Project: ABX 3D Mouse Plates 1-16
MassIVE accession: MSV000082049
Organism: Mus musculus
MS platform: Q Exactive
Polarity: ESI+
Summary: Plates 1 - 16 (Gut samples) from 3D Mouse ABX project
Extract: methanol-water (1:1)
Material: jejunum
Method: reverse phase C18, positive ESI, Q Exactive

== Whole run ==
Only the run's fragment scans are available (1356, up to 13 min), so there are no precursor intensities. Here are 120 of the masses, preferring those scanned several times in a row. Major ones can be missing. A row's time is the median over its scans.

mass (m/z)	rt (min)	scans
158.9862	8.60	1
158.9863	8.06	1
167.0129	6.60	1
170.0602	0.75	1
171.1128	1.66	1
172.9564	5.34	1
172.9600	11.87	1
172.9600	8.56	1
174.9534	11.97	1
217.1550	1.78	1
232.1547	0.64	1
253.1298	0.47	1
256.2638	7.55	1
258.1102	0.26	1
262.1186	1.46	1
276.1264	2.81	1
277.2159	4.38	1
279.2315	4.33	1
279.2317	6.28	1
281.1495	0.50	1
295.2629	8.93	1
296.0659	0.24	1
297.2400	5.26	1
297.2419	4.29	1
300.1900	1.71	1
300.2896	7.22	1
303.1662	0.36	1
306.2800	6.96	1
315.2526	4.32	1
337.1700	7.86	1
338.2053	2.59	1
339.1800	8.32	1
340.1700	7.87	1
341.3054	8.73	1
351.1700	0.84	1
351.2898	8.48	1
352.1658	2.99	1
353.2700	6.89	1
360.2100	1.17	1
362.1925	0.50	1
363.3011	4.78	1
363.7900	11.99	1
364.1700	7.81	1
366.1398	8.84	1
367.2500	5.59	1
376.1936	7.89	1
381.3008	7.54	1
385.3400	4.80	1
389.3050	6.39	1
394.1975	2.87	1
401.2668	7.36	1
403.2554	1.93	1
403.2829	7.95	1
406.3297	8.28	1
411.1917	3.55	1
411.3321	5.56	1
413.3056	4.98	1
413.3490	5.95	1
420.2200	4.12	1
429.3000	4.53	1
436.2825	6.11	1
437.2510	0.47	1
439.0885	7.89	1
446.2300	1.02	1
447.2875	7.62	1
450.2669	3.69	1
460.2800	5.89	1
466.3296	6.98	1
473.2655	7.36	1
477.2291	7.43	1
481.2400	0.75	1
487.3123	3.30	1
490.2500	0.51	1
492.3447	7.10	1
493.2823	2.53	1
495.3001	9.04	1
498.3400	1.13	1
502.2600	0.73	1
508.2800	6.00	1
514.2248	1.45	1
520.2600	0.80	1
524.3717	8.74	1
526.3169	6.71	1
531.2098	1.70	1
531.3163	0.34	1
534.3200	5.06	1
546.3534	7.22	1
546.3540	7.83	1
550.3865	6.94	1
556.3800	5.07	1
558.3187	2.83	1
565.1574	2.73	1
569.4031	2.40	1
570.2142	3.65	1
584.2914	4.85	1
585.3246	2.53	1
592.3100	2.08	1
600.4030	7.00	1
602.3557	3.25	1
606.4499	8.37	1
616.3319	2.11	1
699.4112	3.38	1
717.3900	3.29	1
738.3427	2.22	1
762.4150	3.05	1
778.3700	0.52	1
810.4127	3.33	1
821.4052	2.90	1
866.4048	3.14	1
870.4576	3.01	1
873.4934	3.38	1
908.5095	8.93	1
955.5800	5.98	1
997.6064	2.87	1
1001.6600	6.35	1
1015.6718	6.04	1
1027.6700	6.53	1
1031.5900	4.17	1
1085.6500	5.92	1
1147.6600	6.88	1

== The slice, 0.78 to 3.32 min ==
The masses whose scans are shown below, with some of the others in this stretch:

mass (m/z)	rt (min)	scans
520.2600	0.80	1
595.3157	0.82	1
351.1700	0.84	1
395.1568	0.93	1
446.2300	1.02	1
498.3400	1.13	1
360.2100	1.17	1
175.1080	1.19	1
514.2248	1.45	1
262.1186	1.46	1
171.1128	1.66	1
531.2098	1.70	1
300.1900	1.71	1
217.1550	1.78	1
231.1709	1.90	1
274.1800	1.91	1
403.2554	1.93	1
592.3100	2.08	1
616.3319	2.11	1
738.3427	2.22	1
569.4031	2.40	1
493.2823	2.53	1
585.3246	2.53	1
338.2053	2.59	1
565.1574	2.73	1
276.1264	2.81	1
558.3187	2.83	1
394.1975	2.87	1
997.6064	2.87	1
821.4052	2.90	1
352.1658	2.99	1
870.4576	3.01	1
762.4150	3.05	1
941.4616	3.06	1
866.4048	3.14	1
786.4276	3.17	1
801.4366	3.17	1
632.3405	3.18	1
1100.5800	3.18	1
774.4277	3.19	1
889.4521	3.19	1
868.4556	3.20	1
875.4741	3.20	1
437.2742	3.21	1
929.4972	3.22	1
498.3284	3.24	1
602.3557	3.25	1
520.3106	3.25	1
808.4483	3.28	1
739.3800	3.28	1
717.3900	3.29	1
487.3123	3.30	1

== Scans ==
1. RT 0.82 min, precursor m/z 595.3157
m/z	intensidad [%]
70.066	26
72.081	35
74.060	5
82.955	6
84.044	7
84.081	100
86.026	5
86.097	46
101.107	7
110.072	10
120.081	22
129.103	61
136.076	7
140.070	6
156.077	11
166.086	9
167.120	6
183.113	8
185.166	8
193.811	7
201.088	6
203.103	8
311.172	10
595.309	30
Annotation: Fragments with one fitting formula: 136.076 C8H10NO+, 120.081 C8H10N+, 101.107 C5H13N2+, 86.097 C5H12N+, 84.081 C5H10N+, 84.044 C4H6NO+, 74.060 C3H8NO+, 72.081 C4H10N+, 70.066 C4H8N+. No formula scored well. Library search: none.

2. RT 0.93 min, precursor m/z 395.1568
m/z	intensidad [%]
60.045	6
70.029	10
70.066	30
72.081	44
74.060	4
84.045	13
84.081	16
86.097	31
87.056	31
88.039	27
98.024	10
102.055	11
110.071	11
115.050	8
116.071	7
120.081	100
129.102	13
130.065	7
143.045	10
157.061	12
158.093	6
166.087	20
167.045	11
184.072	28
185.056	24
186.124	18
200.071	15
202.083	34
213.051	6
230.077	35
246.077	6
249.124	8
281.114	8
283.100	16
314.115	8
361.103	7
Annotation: Ion C17H23N4O7+, likely [M+H]+ of C17H22N4O7; structure open.
Peak formulas, by exact mass:
- 60.045 C2H6NO+
- 70.029 C3H4NO+
- 70.066 C4H8N+
- 72.081 C4H10N+
- 84.045 C4H6NO+
- 84.081 C5H10N+
- 86.097 C5H12N+
- 87.056 C3H7N2O+
- 88.039 C3H6NO2+
- 98.024 C4H4NO2+
- 102.055 C4H8NO2+
- 110.071 C5H8N3+
- 115.050 C4H7N2O2+
- 116.071 C5H10NO2+
- 120.081 C8H10N+
- 130.065 C9H8N+
- 143.045 C5H7N2O3+
- 157.061 C6H9N2O3+
- 158.093 C6H12N3O2+
- 166.087 C9H12NO2+
- 167.045 C7H7N2O3+
- 185.056 C7H9N2O4+
- 186.124 C8H16N3O2+
- 200.071 C12H10NO2+
- 202.083 C7H12N3O4+
- 213.051 C8H9N2O5+
- 230.077 C8H12N3O5+
- 246.077 C13H12NO4+
- 249.124 C13H17N2O3+
- 281.114 C13H17N2O5+
- 314.115 C16H16N3O4+
Ranked candidates for C17H22N4O7 [M+H]+:
- 0.46 Asn-Asp-Phe, NC(=O)CC(N)C(=O)NC(CC(=O)O)C(=O)NC(Cc1ccccc1)C(=O)O
- 0.07 Asp-Asn-Phe, NC(=O)CC(NC(=O)C(N)CC(=O)O)C(=O)NC(Cc1ccccc1)C(=O)O
- 0.47 other

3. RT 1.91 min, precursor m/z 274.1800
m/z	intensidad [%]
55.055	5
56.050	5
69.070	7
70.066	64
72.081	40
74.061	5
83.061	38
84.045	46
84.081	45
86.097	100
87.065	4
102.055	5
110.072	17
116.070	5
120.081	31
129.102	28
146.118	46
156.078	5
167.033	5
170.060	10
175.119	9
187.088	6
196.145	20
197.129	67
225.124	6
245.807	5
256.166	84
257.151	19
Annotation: Fragments with one fitting formula: 120.081 C8H10N+, 116.070 C5H10NO2+, 110.072 C5H8N3+, 86.097 C5H12N+, 84.081 C5H10N+, 84.045 C4H6NO+, 83.061 C4H7N2+, 72.081 C4H10N+, 70.066 C4H8N+, 69.070 C5H9+. No formula scored well. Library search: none.

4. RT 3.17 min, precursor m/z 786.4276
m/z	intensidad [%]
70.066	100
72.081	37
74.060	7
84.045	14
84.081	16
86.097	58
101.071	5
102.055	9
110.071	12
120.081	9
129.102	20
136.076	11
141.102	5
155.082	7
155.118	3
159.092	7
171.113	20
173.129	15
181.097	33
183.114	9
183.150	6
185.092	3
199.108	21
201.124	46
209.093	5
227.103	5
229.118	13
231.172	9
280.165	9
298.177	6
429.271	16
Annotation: Fragments with one fitting formula: 171.113 C8H15N2O2+, 159.092 C10H11N2+, 155.082 C7H11N2O2+, 141.102 C7H13N2O+, 136.076 C8H10NO+, 120.081 C8H10N+, 110.071 C5H8N3+, 102.055 C4H8NO2+, 101.071 C4H9N2O+, 86.097 C5H12N+, 84.081 C5H10N+, 84.045 C4H6NO+, 74.060 C3H8NO+, 72.081 C4H10N+, 70.066 C4H8N+. No formula scored well. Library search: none.

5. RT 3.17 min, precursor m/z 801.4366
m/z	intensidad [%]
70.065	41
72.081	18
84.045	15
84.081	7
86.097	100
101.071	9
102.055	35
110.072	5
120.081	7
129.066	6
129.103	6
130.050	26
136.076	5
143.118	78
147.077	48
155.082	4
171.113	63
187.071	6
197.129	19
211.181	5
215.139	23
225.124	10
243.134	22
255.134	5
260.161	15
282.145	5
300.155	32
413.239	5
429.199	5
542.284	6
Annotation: Fragments with one fitting formula: 171.113 C8H15N2O2+, 147.077 C5H11N2O3+, 143.118 C7H15N2O+, 130.050 C5H8NO3+, 129.066 C5H9N2O2+, 120.081 C8H10N+, 110.072 C5H8N3+, 102.055 C4H8NO2+, 101.071 C4H9N2O+, 86.097 C5H12N+, 84.081 C5H10N+, 84.045 C4H6NO+, 72.081 C4H10N+, 70.065 C4H8N+. No formula scored well. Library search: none.

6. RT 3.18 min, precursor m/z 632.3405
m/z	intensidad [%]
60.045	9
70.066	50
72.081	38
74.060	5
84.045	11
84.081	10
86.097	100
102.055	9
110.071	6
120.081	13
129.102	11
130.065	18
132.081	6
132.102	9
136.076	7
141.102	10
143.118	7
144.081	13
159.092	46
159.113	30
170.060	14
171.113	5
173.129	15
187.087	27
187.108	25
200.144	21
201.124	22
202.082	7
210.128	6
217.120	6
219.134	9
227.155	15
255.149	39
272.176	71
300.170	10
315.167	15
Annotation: [M+H]+ of C30H45N7O8; a weak lead is CCC(C)C(NC(=O)C(CC(C)C)NC(=O)C(Cc1c[nH]c2ccccc12)NC(=O)C(N)CO)C(=O)NC(CC(N)=O)C(=O)O or something close to it.
Peak formulas, by exact mass:
- 60.045 C2H6NO+
- 70.066 C4H8N+
- 72.081 C4H10N+
- 74.060 C3H8NO+
- 84.045 C4H6NO+
- 84.081 C5H10N+
- 86.097 C5H12N+
- 102.055 C4H8NO2+
- 110.071 C5H8N3+
- 120.081 C8H10N+
- 130.065 C9H8N+
- 132.081 C9H10N+
- 132.102 C6H14NO2+
- 136.076 C8H10NO+
- 141.102 C7H13N2O+
- 143.118 C7H15N2O+
- 144.081 C10H10N+
- 159.092 C10H11N2+
- 159.113 C7H15N2O2+
- 170.060 C11H8NO+
- 171.113 C8H15N2O2+
- 173.129 C8H17N2O2+
- 187.087 C11H11N2O+
- 187.108 C8H15N2O3+
- 200.144 C14H18N+
- 201.124 C9H17N2O3+
- 202.082 C7H12N3O4+
- 210.128 C15H16N+
- 219.134 C9H19N2O4+
- 227.155 C15H19N2+
- 255.149 C16H19N2O+
- 272.176 C16H22N3O+
- 315.167 C13H23N4O5+

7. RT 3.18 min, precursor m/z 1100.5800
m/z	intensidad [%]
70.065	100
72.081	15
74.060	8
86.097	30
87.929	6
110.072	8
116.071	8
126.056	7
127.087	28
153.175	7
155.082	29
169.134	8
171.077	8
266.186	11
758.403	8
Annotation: Best ion formula, uncertain: C55H78N11O13+. The call may need more than this one scan.
Peak formulas, by exact mass:
- 70.065 C4H8N+
- 72.081 C4H10N+
- 74.060 C3H8NO+
- 86.097 C5H12N+
- 110.072 C5H8N3+
- 116.071 C5H10NO2+
- 126.056 C6H8NO2+
- 127.087 C6H11N2O+
- 155.082 C7H11N2O2+
- 169.134 C9H17N2O+
- 171.077 C7H11N2O3+
- 266.186 C14H24N3O2+
Ranked candidates for C55H77N11O13 [M+H]+:
- 0.31 CCC(C)C(NC(=O)C1CCCN1C(=O)CNC(=O)C1CCCN1C(=O)C(Cc1ccccc1)NC(=O)C1CCCN1C(=O)C(Cc1ccc(O)cc1)NC(=O)C(N)C(C)C)C(=O)N1CCCC1C(=O)NC(CC(N)=O)C(=O)O
- 0.69 other

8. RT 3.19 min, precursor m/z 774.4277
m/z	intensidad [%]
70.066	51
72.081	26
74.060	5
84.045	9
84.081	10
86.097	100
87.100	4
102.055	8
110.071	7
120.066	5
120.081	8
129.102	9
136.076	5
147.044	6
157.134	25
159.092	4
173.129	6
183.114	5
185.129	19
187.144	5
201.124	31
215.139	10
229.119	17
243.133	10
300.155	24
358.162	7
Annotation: Fragments with one fitting formula: 173.129 C8H17N2O2+, 157.134 C8H17N2O+, 136.076 C8H10NO+, 120.081 C8H10N+, 110.071 C5H8N3+, 102.055 C4H8NO2+, 86.097 C5H12N+, 84.081 C5H10N+, 84.045 C4H6NO+, 72.081 C4H10N+, 70.066 C4H8N+. No formula scored well. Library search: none.

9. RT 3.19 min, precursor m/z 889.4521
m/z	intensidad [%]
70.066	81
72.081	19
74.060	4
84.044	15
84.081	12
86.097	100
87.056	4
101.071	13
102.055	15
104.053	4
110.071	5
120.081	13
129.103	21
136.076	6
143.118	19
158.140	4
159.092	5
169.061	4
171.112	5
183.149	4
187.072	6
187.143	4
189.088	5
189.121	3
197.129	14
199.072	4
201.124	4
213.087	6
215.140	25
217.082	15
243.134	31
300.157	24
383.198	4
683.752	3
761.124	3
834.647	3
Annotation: Best ion formula, uncertain: C38H65N8O16+.
Peak formulas, by exact mass:
- 70.066 C4H8N+
- 72.081 C4H10N+
- 84.044 C4H6NO+
- 84.081 C5H10N+
- 86.097 C5H12N+
- 101.071 C4H9N2O+
- 102.055 C4H8NO2+
- 110.071 C5H8N3+
- 120.081 C8H10N+
- 136.076 C8H10NO+
- 143.118 C7H15N2O+
- 159.092 C10H11N2+
- 183.149 C10H19N2O+
- 197.129 C10H17N2O2+
- 199.072 C8H11N2O4+
- 213.087 C9H13N2O4+
- 215.140 C10H19N2O3+
- 217.082 C8H13N2O5+
- 243.134 C11H19N2O4+

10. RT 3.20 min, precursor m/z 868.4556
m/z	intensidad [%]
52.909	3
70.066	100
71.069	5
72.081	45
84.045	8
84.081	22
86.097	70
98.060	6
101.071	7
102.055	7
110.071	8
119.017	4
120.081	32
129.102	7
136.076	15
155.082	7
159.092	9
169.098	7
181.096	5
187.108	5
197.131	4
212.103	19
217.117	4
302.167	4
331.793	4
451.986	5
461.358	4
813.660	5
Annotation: Fragments with one fitting formula: 159.092 C10H11N2+, 155.082 C7H11N2O2+, 136.076 C8H10NO+, 120.081 C8H10N+, 110.071 C5H8N3+, 102.055 C4H8NO2+, 101.071 C4H9N2O+, 98.060 C5H8NO+, 86.097 C5H12N+, 84.081 C5H10N+, 84.045 C4H6NO+, 72.081 C4H10N+, 70.066 C4H8N+. No formula scored well. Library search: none.

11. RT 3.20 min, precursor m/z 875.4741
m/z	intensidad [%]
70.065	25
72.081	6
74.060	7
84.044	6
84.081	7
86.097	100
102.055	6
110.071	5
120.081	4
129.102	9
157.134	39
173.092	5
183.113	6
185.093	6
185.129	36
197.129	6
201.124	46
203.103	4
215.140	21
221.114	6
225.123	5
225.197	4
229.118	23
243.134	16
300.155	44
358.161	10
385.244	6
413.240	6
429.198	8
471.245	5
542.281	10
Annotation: Best ion formula, uncertain: C50H63N6O8+. This ion alone may not settle the call.
Peak formulas, by exact mass:
- 70.065 C4H8N+
- 72.081 C4H10N+
- 74.060 C3H8NO+
- 84.044 C4H6NO+
- 84.081 C5H10N+
- 86.097 C5H12N+
- 102.055 C4H8NO2+
- 110.071 C5H8N3+
- 120.081 C8H10N+
- 157.134 C8H17N2O+
- 173.092 C7H13N2O3+
- 183.113 C9H15N2O2+
- 185.093 C8H13N2O3+
- 185.129 C9H17N2O2+
- 197.129 C10H17N2O2+
- 201.124 C9H17N2O3+
- 203.103 C8H15N2O4+
- 215.140 C10H19N2O3+
- 221.114 C8H17N2O5+
- 225.123 C11H17N2O3+
- 225.197 C13H25N2O+
- 229.118 C10H17N2O4+
- 243.134 C11H19N2O4+
- 300.155 C13H22N3O5+
- 385.244 C18H33N4O5+
- 413.240 C19H33N4O6+
- 542.281 C36H36N3O2+

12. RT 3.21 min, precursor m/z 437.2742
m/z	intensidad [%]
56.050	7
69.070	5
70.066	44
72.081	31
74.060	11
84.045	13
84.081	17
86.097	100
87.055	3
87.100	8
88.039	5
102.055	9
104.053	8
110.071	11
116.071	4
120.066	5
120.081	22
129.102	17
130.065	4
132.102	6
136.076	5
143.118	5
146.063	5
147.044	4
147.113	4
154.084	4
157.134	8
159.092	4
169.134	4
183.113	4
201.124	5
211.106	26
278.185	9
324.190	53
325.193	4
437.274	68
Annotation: Ion C20H38N4NaO5+, likely [M+Na]+ of C20H38N4O5; structure open.
Peak formulas, by exact mass:
- 56.050 C3H6N+
- 69.070 C5H9+
- 70.066 C4H8N+
- 72.081 C4H10N+
- 74.060 C3H8NO+
- 84.045 C4H6NO+
- 84.081 C5H10N+
- 86.097 C5H12N+
- 88.039 C3H6NO2+
- 102.055 C4H8NO2+
- 110.071 C5H8N3+
- 120.066 C4H10NO3+
- 120.081 C8H10N+
- 130.065 C9H8N+
- 132.102 C6H14NO2+
- 136.076 C8H10NO+
- 143.118 C7H15N2O+
- 147.044 C9H7O2+
- 154.084 C6H13NNaO2+
- 157.134 C8H17N2O+
- 159.092 C10H11N2+
- 201.124 C9H17N2O3+
- 211.106 C8H16N2NaO3+
- 278.185 C13H25N3NaO2+
- 324.190 C14H27N3NaO4+
- 437.274 C20H38N4NaO5+ precursor

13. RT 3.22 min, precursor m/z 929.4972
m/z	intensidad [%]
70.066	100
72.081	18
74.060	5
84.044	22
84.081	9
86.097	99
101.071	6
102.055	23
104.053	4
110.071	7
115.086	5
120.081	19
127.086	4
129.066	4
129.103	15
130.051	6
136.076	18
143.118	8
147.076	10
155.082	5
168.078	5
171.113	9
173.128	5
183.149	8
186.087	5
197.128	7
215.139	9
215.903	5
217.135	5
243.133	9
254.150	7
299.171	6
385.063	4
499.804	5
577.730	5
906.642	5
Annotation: Fragments with one fitting formula: 171.113 C8H15N2O2+, 155.082 C7H11N2O2+, 147.076 C5H11N2O3+, 130.051 C5H8NO3+, 120.081 C8H10N+, 110.071 C5H8N3+, 102.055 C4H8NO2+, 101.071 C4H9N2O+, 86.097 C5H12N+, 84.081 C5H10N+, 84.044 C4H6NO+, 74.060 C3H8NO+, 72.081 C4H10N+, 70.066 C4H8N+. No formula scored well. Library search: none.

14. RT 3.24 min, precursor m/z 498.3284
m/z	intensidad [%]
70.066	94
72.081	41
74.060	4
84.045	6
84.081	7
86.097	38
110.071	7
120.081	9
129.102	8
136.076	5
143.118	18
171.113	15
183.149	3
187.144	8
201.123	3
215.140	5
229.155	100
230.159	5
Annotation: [M+H]+ of C24H43N5O6; a weak lead is CCC(C)C(N)C(=O)NC(C(=O)N1CCCC1C(=O)NC(C(=O)NC(C)C(=O)O)C(C)C)C(C)C or something close to it.
Peak formulas, by exact mass:
- 70.066 C4H8N+
- 72.081 C4H10N+
- 74.060 C3H8NO+
- 84.045 C4H6NO+
- 84.081 C5H10N+
- 86.097 C5H12N+
- 110.071 C5H8N3+
- 120.081 C8H10N+
- 136.076 C8H10NO+
- 143.118 C7H15N2O+
- 171.113 C8H15N2O2+
- 187.144 C9H19N2O2+
- 215.140 C10H19N2O3+
- 229.155 C11H21N2O3+

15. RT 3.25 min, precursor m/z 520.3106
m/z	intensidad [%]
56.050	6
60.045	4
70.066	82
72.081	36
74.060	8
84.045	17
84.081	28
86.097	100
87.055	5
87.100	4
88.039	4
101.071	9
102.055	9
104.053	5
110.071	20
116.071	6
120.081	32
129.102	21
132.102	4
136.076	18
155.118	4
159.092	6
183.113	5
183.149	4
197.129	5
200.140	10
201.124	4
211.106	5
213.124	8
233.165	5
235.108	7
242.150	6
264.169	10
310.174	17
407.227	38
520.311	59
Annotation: Comes out with scan 14, and the two masses fit one molecule, C24H43N5O6, as [M+H]+ there and [M+Na]+ here. From this scan alone: Fragments with one fitting formula: 159.092 C10H11N2+, 136.076 C8H10NO+, 120.081 C8H10N+, 116.071 C5H10NO2+, 110.071 C5H8N3+, 102.055 C4H8NO2+, 101.071 C4H9N2O+, 86.097 C5H12N+, 84.081 C5H10N+, 84.045 C4H6NO+, 74.060 C3H8NO+, 72.081 C4H10N+, 70.066 C4H8N+, 56.050 C3H6N+. No formula scored well. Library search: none.

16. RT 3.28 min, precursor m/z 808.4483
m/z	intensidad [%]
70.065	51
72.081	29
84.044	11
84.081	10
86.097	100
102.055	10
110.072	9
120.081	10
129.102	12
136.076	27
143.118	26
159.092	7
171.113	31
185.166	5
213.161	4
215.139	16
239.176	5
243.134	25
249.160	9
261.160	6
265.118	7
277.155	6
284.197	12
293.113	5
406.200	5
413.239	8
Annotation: Fragments with one fitting formula: 171.113 C8H15N2O2+, 159.092 C10H11N2+, 143.118 C7H15N2O+, 136.076 C8H10NO+, 120.081 C8H10N+, 110.072 C5H8N3+, 102.055 C4H8NO2+, 86.097 C5H12N+, 84.081 C5H10N+, 84.044 C4H6NO+, 72.081 C4H10N+, 70.065 C4H8N+. No formula scored well. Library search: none.

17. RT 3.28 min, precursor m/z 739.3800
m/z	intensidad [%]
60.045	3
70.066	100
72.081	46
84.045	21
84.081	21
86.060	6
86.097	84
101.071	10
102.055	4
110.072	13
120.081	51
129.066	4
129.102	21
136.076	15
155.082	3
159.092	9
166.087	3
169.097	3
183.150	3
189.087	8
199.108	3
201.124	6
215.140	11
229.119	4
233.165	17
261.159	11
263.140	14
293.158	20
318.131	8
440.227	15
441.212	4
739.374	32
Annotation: Fragments with one fitting formula: 159.092 C10H11N2+, 136.076 C8H10NO+, 120.081 C8H10N+, 110.072 C5H8N3+, 101.071 C4H9N2O+, 86.097 C5H12N+, 86.060 C4H8NO+, 84.081 C5H10N+, 84.045 C4H6NO+, 72.081 C4H10N+, 70.066 C4H8N+. No formula scored well. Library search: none.

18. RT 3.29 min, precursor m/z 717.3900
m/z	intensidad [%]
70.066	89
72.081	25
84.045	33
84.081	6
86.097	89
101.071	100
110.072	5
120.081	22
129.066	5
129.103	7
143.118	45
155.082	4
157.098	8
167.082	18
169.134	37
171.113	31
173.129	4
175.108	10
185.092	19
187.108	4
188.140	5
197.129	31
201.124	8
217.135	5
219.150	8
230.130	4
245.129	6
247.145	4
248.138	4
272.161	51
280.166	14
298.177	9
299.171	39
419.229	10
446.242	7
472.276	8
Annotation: Ion C34H53N8O9+, likely [M+H]+ of C34H52N8O9; structure open.
Peak formulas, by exact mass:
- 70.066 C4H8N+
- 72.081 C4H10N+
- 84.045 C4H6NO+
- 84.081 C5H10N+
- 86.097 C5H12N+
- 101.071 C4H9N2O+
- 110.072 C5H8N3+
- 120.081 C8H10N+
- 129.066 C5H9N2O2+
- 143.118 C7H15N2O+
- 155.082 C7H11N2O2+
- 157.098 C7H13N2O2+
- 167.082 C8H11N2O2+
- 169.134 C9H17N2O+
- 171.113 C8H15N2O2+
- 173.129 C8H17N2O2+
- 175.108 C7H15N2O3+
- 185.092 C8H13N2O3+
- 187.108 C8H15N2O3+
- 188.140 C8H18N3O2+
- 197.129 C10H17N2O2+
- 201.124 C9H17N2O3+
- 217.135 C13H17N2O+
- 219.150 C13H19N2O+
- 230.130 C13H16N3O+
- 245.129 C14H17N2O2+
- 247.145 C14H19N2O2+
- 272.161 C12H22N3O4+
- 280.166 C14H22N3O3+
- 298.177 C14H24N3O4+
- 472.276 C21H38N5O7+

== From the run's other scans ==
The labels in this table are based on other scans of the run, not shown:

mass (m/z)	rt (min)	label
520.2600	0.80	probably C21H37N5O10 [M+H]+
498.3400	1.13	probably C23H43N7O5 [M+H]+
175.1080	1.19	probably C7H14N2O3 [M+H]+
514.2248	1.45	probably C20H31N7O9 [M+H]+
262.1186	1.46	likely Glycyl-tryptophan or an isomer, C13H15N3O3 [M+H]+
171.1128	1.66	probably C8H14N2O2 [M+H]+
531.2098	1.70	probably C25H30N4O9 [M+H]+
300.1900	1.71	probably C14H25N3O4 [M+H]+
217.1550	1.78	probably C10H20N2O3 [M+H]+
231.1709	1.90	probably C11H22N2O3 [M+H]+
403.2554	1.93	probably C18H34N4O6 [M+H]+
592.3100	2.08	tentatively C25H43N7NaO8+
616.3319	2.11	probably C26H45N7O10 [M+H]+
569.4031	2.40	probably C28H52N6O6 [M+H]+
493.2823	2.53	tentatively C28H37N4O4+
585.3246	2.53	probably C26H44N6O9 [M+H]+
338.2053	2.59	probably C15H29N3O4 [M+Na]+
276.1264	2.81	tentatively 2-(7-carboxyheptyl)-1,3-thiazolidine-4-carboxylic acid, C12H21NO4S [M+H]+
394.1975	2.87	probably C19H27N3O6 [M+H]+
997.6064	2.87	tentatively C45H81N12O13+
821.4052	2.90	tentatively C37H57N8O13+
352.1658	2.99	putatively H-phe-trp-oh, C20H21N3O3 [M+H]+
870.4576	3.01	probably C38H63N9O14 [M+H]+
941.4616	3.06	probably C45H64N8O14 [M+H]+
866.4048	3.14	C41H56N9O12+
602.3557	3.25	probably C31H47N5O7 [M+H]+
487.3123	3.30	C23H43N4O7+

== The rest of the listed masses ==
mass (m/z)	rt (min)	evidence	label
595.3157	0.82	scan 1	no label
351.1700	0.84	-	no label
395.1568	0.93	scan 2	probably C17H22N4O7 [M+H]+
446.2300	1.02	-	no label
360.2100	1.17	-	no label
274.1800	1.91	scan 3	no label
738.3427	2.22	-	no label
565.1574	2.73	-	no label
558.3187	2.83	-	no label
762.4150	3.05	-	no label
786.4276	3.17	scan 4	no label
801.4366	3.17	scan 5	no label
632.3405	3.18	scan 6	tentatively CCC(C)C(NC(=O)C(CC(C)C)NC(=O)C(Cc1c[nH]c2ccccc12)NC(=O)C(N)CO)C(=O)NC(CC(N)=O)C(=O)O or an isomer, C30H45N7O8 [M+H]+
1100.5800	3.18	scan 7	tentatively C55H78N11O13+
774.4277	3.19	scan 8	no label
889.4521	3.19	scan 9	tentatively C38H65N8O16+
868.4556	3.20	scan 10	no label
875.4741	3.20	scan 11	tentatively C50H63N6O8+
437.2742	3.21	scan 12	probably C20H38N4O5 [M+Na]+
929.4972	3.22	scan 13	no label
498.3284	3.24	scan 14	tentatively CCC(C)C(N)C(=O)NC(C(=O)N1CCCC1C(=O)NC(C(=O)NC(C)C(=O)O)C(C)C)C(C)C or an isomer, C24H43N5O6 [M+H]+
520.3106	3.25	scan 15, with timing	probably [M+Na]+ of the molecule that gives 498.3284 (C24H43N5O6)
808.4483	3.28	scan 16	no label
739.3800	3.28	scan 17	no label
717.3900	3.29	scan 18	probably C34H52N8O9 [M+H]+

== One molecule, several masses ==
- At 3.24 min, 2 masses probably come from one molecule, tentatively CCC(C)C(N)C(=O)NC(C(=O)N1CCCC1C(=O)NC(C(=O)NC(C)C(=O)O)C(C)C)C(C)C or an isomer (C24H43N5O6): 498.3284 [M+H]+ and 520.3106 [M+Na]+.